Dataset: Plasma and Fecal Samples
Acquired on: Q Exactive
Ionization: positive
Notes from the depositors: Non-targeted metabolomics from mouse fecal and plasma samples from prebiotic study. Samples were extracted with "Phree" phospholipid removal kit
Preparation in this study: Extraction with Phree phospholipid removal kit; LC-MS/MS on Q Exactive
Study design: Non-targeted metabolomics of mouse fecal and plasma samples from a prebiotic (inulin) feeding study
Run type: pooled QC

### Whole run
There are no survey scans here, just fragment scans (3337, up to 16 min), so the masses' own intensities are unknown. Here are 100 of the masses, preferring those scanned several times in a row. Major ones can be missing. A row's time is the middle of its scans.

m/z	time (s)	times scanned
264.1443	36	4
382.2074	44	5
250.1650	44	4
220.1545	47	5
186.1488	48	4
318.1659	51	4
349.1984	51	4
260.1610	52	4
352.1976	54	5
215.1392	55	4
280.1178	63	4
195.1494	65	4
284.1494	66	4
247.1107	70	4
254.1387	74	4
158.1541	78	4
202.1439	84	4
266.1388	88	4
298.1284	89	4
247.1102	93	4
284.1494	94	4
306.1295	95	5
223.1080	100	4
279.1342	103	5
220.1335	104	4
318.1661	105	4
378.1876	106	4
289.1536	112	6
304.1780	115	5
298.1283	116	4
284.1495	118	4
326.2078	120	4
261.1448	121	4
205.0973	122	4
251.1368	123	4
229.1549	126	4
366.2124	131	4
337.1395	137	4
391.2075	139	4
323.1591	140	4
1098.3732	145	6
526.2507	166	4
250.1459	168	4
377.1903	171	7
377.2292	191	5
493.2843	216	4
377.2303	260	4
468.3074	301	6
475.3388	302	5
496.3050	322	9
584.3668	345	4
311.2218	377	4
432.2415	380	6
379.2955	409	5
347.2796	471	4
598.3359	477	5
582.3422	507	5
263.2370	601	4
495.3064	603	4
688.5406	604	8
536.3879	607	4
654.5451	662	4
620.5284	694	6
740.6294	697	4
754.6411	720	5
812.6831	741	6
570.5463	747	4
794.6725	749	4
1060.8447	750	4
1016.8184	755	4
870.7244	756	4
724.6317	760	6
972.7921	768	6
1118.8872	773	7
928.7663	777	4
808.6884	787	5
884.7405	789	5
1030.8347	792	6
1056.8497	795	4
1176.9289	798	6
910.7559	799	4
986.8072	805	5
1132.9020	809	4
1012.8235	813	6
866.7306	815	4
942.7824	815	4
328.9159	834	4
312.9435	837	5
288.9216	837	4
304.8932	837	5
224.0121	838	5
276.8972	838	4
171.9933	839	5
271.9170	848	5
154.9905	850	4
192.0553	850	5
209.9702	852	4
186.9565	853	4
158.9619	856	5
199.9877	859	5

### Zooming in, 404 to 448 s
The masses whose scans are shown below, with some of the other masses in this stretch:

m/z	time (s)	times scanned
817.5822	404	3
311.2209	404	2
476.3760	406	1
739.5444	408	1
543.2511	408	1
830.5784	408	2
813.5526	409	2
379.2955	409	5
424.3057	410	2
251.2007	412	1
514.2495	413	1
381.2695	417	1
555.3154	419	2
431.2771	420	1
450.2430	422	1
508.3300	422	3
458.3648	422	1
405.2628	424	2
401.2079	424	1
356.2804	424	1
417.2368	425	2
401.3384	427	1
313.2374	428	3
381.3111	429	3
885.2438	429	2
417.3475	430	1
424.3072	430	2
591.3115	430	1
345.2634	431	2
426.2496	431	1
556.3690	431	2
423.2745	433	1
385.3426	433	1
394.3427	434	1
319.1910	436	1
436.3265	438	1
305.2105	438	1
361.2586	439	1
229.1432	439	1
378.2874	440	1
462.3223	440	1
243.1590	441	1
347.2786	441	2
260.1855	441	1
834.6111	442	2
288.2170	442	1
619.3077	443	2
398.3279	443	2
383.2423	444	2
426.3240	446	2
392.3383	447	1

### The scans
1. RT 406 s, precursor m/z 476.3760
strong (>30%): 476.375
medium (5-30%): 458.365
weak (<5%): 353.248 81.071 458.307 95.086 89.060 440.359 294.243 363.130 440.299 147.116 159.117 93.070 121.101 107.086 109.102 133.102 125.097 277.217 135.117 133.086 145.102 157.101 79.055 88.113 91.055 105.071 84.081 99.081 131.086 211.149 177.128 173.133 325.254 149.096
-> Precursor loses H2O to 458.365. Small ions: 173.133 C13H17+, 159.117 C12H15+, 157.101 C12H13+, 149.096 C10H13O+, 147.116 C11H15+, 145.102 C11H13+, 135.117 C10H15+, 133.102 C10H13+, 133.086 C6H13O3+, 131.086 C10H11+, 125.097 C8H13O+, 121.101 C9H13+, 109.102 C8H13+, 107.086 C8H11+, 105.071 C8H9+, 99.081 C6H11O+, 95.086 C7H11+, 93.070 C7H9+, 89.060 C4H9O2+, 88.113 C5H14N+, 84.081 C5H10N+, 81.071 C6H9+, 79.055 C6H7+. Possible markers: 133.086 (polyethylene glycol unit), 89.060 (polyethylene glycol unit). No formula scored well. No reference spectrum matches.

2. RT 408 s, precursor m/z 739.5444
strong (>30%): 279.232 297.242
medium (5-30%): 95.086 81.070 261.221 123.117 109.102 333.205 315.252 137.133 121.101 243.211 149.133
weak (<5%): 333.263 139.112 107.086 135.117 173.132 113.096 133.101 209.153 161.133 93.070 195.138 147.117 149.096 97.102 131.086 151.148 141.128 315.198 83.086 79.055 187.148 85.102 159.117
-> Small ions: 149.133 C11H17+, 137.133 C10H17+, 123.117 C9H15+, 121.101 C9H13+, 109.102 C8H13+, 95.086 C7H11+, 81.070 C6H9+. No formula scored well. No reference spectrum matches.

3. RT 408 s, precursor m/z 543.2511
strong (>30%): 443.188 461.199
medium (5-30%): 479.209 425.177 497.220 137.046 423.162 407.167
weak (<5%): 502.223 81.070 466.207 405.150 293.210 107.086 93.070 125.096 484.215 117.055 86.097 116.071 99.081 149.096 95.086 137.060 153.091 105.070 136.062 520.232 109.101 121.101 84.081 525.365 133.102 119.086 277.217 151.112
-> Small ions: 137.046 C5H5N4O+. Ranked ion formulas (unconfirmed): C20H39N4O13+, score 0.19. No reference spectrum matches.

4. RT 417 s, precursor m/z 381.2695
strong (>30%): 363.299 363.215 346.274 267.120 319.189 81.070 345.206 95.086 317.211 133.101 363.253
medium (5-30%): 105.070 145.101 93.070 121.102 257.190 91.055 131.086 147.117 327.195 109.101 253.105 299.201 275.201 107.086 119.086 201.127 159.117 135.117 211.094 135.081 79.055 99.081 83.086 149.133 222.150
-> Small ions: 159.117 C12H15+, 149.133 C11H17+, 147.117 C11H15+, 145.101 C11H13+, 135.117 C10H15+, 135.081 C9H11O+, 133.101 C10H13+, 131.086 C10H11+, 121.102 C9H13+, 119.086 C9H11+, 109.101 C8H13+, 107.086 C8H11+, 105.070 C8H9+, 99.081 C6H11O+, 95.086 C7H11+, 93.070 C7H9+, 91.055 C7H7+, 83.086 C6H11+, 81.070 C6H9+, 79.055 C6H7+. Possible markers: 91.055 (benzyl or tropylium). No formula scored well. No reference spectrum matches.

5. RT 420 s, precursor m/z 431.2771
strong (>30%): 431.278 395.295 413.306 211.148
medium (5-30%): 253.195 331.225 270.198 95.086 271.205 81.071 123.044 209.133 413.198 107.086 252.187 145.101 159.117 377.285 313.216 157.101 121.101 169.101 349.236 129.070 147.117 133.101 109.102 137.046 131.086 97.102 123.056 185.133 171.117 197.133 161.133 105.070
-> Ion formula probably C24H40NaO5+. This spectrum alone may not be enough to confirm it.
Annotated peaks: 81.071 C6H9+; 95.086 C7H11+; 97.102 C7H13+; 105.070 C8H9+; 107.086 C8H11+; 109.102 C8H13+; 121.101 C9H13+; 123.044 C7H7O2+; 129.070 C10H9+; 131.086 C10H11+; 133.101 C10H13+; 145.101 C11H13+; 147.117 C11H15+; 157.101 C12H13+; 159.117 C12H15+; 161.133 C12H17+; 169.101 C13H13+; 171.117 C13H15+; 185.133 C14H17+; 197.133 C15H17+; 209.133 C16H17+; 211.148 C16H19+; 271.205 C19H27O+; 313.216 C21H29O2+; 331.225 C19H32NaO3+; 431.278 precursor

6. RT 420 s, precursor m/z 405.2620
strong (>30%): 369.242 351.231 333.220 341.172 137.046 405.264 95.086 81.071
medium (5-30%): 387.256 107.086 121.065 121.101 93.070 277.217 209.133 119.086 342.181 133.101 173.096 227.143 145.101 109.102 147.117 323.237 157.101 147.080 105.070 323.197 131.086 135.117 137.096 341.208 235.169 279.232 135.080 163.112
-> Ion formula probably C24H37O5+.
Annotated peaks: 81.071 C6H9+; 93.070 C7H9+; 95.086 C7H11+; 105.070 C8H9+; 107.086 C8H11+; 109.102 C8H13+; 119.086 C9H11+; 121.065 C8H9O+; 121.101 C9H13+; 131.086 C10H11+; 133.101 C10H13+; 135.080 C9H11O+; 135.117 C10H15+; 137.096 C9H13O+; 145.101 C11H13+; 147.080 C10H11O+; 147.117 C11H15+; 157.101 C12H13+; 163.112 C11H15O+; 173.096 C12H13O+; 209.133 C16H17+; 227.143 C16H19O+; 235.169 C15H23O2+; 277.217 C18H29O2+; 279.232 C18H31O2+; 323.237 C23H31O+; 333.220 C24H29O+; 351.231 C24H31O2+ (3 H2O lost); 369.242 C24H33O3+ (2 H2O lost); 405.264 precursor

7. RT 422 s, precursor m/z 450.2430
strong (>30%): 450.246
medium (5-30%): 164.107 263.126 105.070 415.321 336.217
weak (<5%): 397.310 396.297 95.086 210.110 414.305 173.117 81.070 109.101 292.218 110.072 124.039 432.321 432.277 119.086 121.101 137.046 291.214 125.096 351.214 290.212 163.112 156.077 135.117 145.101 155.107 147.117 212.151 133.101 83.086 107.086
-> Small ions: 173.117 C9H17O3+, 164.107 C10H14NO+, 156.077 C6H10N3O2+, 155.107 C9H15O2+, 147.117 C11H15+, 145.101 C11H13+, 135.117 C10H15+, 133.101 C10H13+, 125.096 C8H13O+, 124.039 C6H6NO2+, 121.101 C9H13+, 119.086 C9H11+, 109.101 C8H13+, 107.086 C8H11+, 105.070 C8H9+, 95.086 C7H11+, 83.086 C6H11+, 81.070 C6H9+. No formula scored well. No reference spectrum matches.

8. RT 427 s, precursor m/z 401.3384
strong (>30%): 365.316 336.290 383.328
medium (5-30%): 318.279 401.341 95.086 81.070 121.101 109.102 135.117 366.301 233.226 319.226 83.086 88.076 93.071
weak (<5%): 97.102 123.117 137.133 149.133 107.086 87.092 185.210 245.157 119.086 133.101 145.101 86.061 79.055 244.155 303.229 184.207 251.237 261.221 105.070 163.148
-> The ion is C22H45N2O4+.
Annotated peaks: 81.070 C6H9+; 83.086 C6H11+; 88.076 C4H10NO+; 93.071 C7H9+; 95.086 C7H11+; 97.102 C7H13+; 109.102 C8H13+; 121.101 C9H13+; 123.117 C9H15+; 135.117 C10H15+; 137.133 C10H17+; 318.279 C21H36NO+; 336.290 C21H38NO2+; 365.316 C22H41N2O2+ (2 H2O lost); 366.301 C22H40NO3+ (H2O + NH3 lost); 383.328 C22H43N2O3+ (H2O lost); 401.341 precursor

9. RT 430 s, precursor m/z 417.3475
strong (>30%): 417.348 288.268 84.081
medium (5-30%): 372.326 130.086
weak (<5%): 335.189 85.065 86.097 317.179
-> Formula C26H44N2O2 ([M+H]+), rings plus double bonds: 6. No structure assigned.
Annotated peaks: 84.081 C5H10N+; 130.086 C6H12NO2+; 288.268 C20H34N+; 372.326 C25H42NO+ (CH3NO lost); 417.348 precursor

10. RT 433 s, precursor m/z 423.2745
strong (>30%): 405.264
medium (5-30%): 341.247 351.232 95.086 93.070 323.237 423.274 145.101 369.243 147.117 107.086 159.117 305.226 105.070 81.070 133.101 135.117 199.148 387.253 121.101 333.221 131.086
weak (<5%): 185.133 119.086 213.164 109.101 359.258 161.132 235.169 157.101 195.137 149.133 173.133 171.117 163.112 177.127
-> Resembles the [M+H]+ spectrum of 12-Ketolithocholic acid (CC(CCC(=O)O)C1CCC2C3CCC4CC(O)CCC4(C)C3CC(=O)C12C, m/z 391.2843); the precursor differs by +O2. So [M+H]+ of C24H38O6. The link is tentative.
Annotated peaks: 81.070 C6H9+; 93.070 C7H9+; 95.086 C7H11+; 105.070 C8H9+; 107.086 C8H11+; 109.101 C8H13+; 119.086 C9H11+; 121.101 C9H13+; 131.086 C10H11+; 133.101 C10H13+; 135.117 C10H15+; 145.101 C11H13+; 147.117 C11H15+; 149.133 C11H17+; 157.101 C12H13+; 159.117 C12H15+; 161.132 C12H17+; 171.117 C13H15+; 173.133 C13H17+; 185.133 C14H17+; 195.137 C12H19O2+; 199.148 C15H19+; 213.164 C16H21+; 341.247 C23H33O2+; 351.232 C24H31O2+; 359.258 C23H35O3+ (CH2O2 + H2O lost); 369.243 C24H33O3+ (3 H2O lost); 387.253 C24H35O4+ (2 H2O lost); 405.264 C24H37O5+ (H2O lost); 423.274 precursor

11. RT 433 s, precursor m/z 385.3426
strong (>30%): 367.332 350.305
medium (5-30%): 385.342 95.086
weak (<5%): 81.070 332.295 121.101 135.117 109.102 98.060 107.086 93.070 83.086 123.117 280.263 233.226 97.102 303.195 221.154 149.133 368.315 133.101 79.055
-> Ion C22H45N2O3+, likely [M+H]+ of C22H44N2O3; structure open.
Annotated peaks: 81.070 C6H9+; 95.086 C7H11+; 350.305 C22H40NO2+ (H2O + NH3 lost); 367.332 C22H43N2O2+ (H2O lost); 385.342 precursor

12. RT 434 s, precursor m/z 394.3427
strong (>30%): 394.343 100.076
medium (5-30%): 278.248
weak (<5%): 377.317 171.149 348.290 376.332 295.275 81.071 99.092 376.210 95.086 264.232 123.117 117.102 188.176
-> Ion C23H44N3O2+, likely [M+H]+ of C23H43N3O2; structure open.
Possible structures for C23H43N3O2 [M+H]+ (probability): CCCCCC=CCC=CCCCC(=O)NCCCCNCCCNC(C)=O (in silico): 15%; other: 85%
Annotated peaks: 100.076 C5H10NO+; 278.248 C18H32NO+; 377.317 C23H41N2O2+ (NH3 lost); 394.343 precursor

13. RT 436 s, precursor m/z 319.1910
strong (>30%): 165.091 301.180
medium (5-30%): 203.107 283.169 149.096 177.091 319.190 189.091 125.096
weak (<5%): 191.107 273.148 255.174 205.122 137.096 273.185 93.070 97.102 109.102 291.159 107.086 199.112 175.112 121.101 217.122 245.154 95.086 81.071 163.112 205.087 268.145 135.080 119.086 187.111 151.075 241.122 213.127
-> The ion is C19H27O4+.
Annotated peaks: 93.070 C7H9+; 125.096 C8H13O+; 137.096 C9H13O+; 149.096 C10H13O+; 165.091 C10H13O2+; 177.091 C11H13O2+; 189.091 C12H13O2+; 191.107 C12H15O2+; 203.107 C13H15O2+; 205.122 C13H17O2+; 255.174 C18H23O+ (CH2O2 + H2O lost); 273.148 C17H21O3+ (C2H6O lost); 273.185 C18H25O2+ (CH2O2 lost); 283.169 C19H23O2+ (2 H2O lost); 301.180 C19H25O3+ (H2O lost); 319.190 precursor

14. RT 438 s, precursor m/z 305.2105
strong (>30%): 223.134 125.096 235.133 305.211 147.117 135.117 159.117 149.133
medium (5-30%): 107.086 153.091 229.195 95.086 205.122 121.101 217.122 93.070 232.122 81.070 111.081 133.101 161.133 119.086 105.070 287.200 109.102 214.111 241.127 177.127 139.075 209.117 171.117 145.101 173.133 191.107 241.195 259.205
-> The ion is C19H29O3+.
Annotated peaks: 81.070 C6H9+; 93.070 C7H9+; 95.086 C7H11+; 105.070 C8H9+; 107.086 C8H11+; 109.102 C8H13+; 111.081 C7H11O+; 119.086 C9H11+; 121.101 C9H13+; 125.096 C8H13O+; 133.101 C10H13+; 135.117 C10H15+; 139.075 C8H11O2+; 145.101 C11H13+; 147.117 C11H15+; 149.133 C11H17+; 153.091 C9H13O2+; 159.117 C12H15+; 161.133 C12H17+; 171.117 C13H15+; 173.133 C13H17+; 177.127 C12H17O+; 191.107 C12H15O2+; 205.122 C13H17O2+; 209.117 C12H17O3+ (C7H12 lost); 217.122 C14H17O2+ (C5H12O lost); 223.134 C13H19O3+ (C6H10 lost); 229.195 C17H25+ (C2H4O3 lost); 235.133 C14H19O3+ (C5H10 lost); 241.195 C18H25+ (CH2O2 + H2O lost); 259.205 C18H27O+ (CH2O2 lost); 287.200 C19H27O2+ (H2O lost); 305.211 precursor

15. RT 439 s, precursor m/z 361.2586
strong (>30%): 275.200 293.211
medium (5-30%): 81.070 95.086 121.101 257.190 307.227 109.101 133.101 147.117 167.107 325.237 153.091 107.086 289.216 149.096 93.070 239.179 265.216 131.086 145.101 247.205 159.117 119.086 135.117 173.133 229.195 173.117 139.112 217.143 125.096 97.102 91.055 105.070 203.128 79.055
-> Ion C19H37O6+, likely [M+H]+ of C19H36O6; structure open. Class: Fatty Acyls.
Annotated peaks: 79.055 C6H7+; 81.070 C6H9+; 91.055 C7H7+; 93.070 C7H9+; 95.086 C7H11+; 97.102 C7H13+; 105.070 C8H9+; 107.086 C8H11+; 109.101 C8H13+; 119.086 C9H11+; 121.101 C9H13+; 125.096 C8H13O+; 131.086 C10H11+; 133.101 C10H13+; 135.117 C10H15+; 139.112 C9H15O+; 145.101 C11H13+; 147.117 C11H15+; 149.096 C10H13O+; 153.091 C9H13O2+; 159.117 C12H15+; 167.107 C10H15O2+; 173.117 C9H17O3+; 173.133 C13H17+; 203.128 C10H19O4+; 217.143 C11H21O4+; 229.195 C17H25+; 247.205 C17H27O+; 257.190 C18H25O+; 265.216 C17H29O2+; 275.200 C18H27O2+; 289.216 C19H29O2+; 293.211 C18H29O3+; 307.227 C19H31O3+ (3 H2O lost); 325.237 C19H33O4+ (2 H2O lost)

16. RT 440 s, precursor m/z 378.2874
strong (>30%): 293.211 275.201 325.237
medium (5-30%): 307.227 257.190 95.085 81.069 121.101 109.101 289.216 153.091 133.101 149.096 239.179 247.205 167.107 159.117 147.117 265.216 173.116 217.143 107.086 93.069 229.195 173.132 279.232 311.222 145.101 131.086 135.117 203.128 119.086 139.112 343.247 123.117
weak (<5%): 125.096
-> Ion C19H40NO6+, likely [M+NH4]+ of C19H36O6; structure open.
Annotated peaks: 81.069 C6H9+; 93.069 C7H9+; 95.085 C7H11+; 107.086 C8H11+; 109.101 C8H13+; 119.086 C9H11+; 121.101 C9H13+; 123.117 C9H15+; 125.096 C8H13O+; 131.086 C10H11+; 133.101 C10H13+; 135.117 C10H15+; 139.112 C9H15O+; 145.101 C11H13+; 147.117 C11H15+; 149.096 C10H13O+; 153.091 C9H13O2+; 159.117 C12H15+; 167.107 C10H15O2+; 203.128 C10H19O4+; 217.143 C11H21O4+; 229.195 C17H25+; 247.205 C17H27O+; 265.216 C17H29O2+; 275.201 C18H27O2+; 279.232 C18H31O2+; 289.216 C19H29O2+; 293.211 C18H29O3+; 307.227 C19H31O3+; 311.222 C18H31O4+; 325.237 C19H33O4+ (2 H2O + NH3 lost); 343.247 C19H35O5+ (H2O + NH3 lost)

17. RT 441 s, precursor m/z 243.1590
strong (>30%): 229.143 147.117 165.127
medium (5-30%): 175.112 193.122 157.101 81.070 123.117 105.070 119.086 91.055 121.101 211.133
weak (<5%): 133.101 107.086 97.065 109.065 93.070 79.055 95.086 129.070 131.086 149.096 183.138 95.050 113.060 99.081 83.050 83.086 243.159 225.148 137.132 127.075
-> The ion is C13H23O4+.
Annotated peaks: 81.070 C6H9+; 91.055 C7H7+; 97.065 C6H9O+; 105.070 C8H9+; 107.086 C8H11+; 119.086 C9H11+; 121.101 C9H13+; 123.117 C9H15+; 133.101 C10H13+; 147.117 C11H15+; 157.101 C12H13+; 165.127 C11H17O+ (C2H6O3 lost); 175.112 C12H15O+; 193.122 C12H17O2+; 211.133 C12H19O3+ (CH4O lost); 229.143 C12H21O4+ (CH2 lost); 243.159 precursor

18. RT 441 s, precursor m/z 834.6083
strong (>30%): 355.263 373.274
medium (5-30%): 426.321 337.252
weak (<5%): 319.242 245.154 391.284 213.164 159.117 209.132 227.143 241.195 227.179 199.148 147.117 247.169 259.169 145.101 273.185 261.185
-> The ion is C48H84NO10+.
Annotated peaks: 319.242 C24H31+; 337.252 C24H33O+; 355.263 C24H35O2+; 373.274 C24H37O3+; 426.321 C24H44NO5+

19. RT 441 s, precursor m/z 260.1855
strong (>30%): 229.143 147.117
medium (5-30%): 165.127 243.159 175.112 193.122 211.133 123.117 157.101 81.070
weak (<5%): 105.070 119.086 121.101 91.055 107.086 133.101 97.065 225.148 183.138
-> The ion is C13H26NO4+.
Annotated peaks: 81.070 C6H9+; 105.070 C8H9+; 123.117 C9H15+; 147.117 C11H15+; 157.101 C12H13+; 165.127 C11H17O+; 175.112 C12H15O+; 193.122 C12H17O2+; 211.133 C12H19O3+; 229.143 C12H21O4+ (CH5N lost); 243.159 C13H23O4+ (NH3 lost)

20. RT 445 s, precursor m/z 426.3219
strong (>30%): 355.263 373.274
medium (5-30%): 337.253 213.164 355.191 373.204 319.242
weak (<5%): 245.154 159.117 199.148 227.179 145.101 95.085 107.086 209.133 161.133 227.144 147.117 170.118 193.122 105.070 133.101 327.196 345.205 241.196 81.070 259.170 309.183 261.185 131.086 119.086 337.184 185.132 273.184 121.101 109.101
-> [M+NH4]+ of C24H40O5: Muricholic acid, CC(CCC(=O)O)C1CCC2C3C(O)C(O)C4CC(O)CCC4(C)C3CCC12C, or an isomer much like it.
Possible structures for C24H40O5 [M+NH4]+ (probability): Muricholic acid, CC(CCC(=O)O)C1CCC2C3C(O)C(O)C4CC(O)CCC4(C)C3CCC12C: 47%; CC(CCC(=O)O)C1CCC2C3C(O)CC4CC(O)CCC4(C)C3C(O)CC12C: 5%; other: 48%
Annotated peaks: 159.117 C12H15+; 213.164 C16H21+; 337.253 C24H33O+; 355.263 C24H35O2+; 373.274 C24H37O3+ (2 H2O + NH3 lost)

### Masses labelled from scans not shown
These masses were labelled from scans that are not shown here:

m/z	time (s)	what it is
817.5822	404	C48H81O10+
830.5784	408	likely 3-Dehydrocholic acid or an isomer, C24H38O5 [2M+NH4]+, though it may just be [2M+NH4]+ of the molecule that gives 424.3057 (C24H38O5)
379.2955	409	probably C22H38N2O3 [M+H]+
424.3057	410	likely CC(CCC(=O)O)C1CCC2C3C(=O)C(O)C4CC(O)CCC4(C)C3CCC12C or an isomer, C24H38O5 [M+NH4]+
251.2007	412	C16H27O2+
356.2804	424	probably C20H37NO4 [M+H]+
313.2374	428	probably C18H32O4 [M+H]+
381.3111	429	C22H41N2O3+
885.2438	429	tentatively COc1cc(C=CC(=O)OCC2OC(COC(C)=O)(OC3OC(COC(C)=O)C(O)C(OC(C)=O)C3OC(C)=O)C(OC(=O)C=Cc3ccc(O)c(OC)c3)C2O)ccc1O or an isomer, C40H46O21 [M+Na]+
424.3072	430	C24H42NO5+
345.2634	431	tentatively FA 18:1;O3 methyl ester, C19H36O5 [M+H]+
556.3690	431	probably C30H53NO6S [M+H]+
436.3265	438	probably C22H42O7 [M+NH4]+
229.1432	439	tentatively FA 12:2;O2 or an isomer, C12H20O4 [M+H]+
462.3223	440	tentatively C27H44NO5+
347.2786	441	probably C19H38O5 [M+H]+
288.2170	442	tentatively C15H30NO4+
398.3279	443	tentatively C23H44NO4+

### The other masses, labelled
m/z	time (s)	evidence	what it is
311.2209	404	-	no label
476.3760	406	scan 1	no label
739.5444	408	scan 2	no label
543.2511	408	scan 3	no label
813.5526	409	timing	probably [2M+H]+ of the molecule that gives 424.3057 (C24H38O5)
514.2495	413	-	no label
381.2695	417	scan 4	no label
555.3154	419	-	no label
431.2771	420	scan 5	tentatively C24H40NaO5+
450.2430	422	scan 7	no label
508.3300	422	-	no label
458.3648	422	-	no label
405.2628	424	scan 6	tentatively C24H37O5+
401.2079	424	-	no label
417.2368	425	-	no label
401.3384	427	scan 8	C22H45N2O4+
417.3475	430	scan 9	probably C26H44N2O2 [M+H]+
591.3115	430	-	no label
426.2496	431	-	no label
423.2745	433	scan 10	probably C24H38O6 [M+H]+
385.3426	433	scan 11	probably C22H44N2O3 [M+H]+
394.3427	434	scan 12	probably C23H43N3O2 [M+H]+
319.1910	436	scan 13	C19H27O4+
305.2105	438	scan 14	C19H29O3+
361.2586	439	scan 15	probably C19H36O6 [M+H]+
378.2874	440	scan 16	probably C19H36O6 [M+NH4]+
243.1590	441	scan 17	C13H23O4+
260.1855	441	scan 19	C13H26NO4+
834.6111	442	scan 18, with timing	probably [2M+NH4]+ of the molecule that gives 426.3240 (Muricholic acid or an isomer)
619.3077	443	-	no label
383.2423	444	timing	probably [M+Na]+ of the molecule that gives 378.2874 (C19H36O6)
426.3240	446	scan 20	Muricholic acid or an isomer, C24H40O5 [M+NH4]+
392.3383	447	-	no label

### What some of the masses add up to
- At 410 s, 2 masses probably come from one molecule, likely CC(CCC(=O)O)C1CCC2C3C(=O)C(O)C4CC(O)CCC4(C)C3CCC12C or an isomer (C24H38O5): 424.3057 [M+NH4]+ and 813.5526 [2M+H]+.
- At 440 s, 2 masses probably come from one molecule, C19H36O6: 378.2874 [M+NH4]+ and 383.2423 [M+Na]+.
- At 446 s, 2 masses probably come from one molecule, Muricholic acid or an isomer (C24H40O5): 426.3240 [M+NH4]+ and 834.6111 [2M+NH4]+.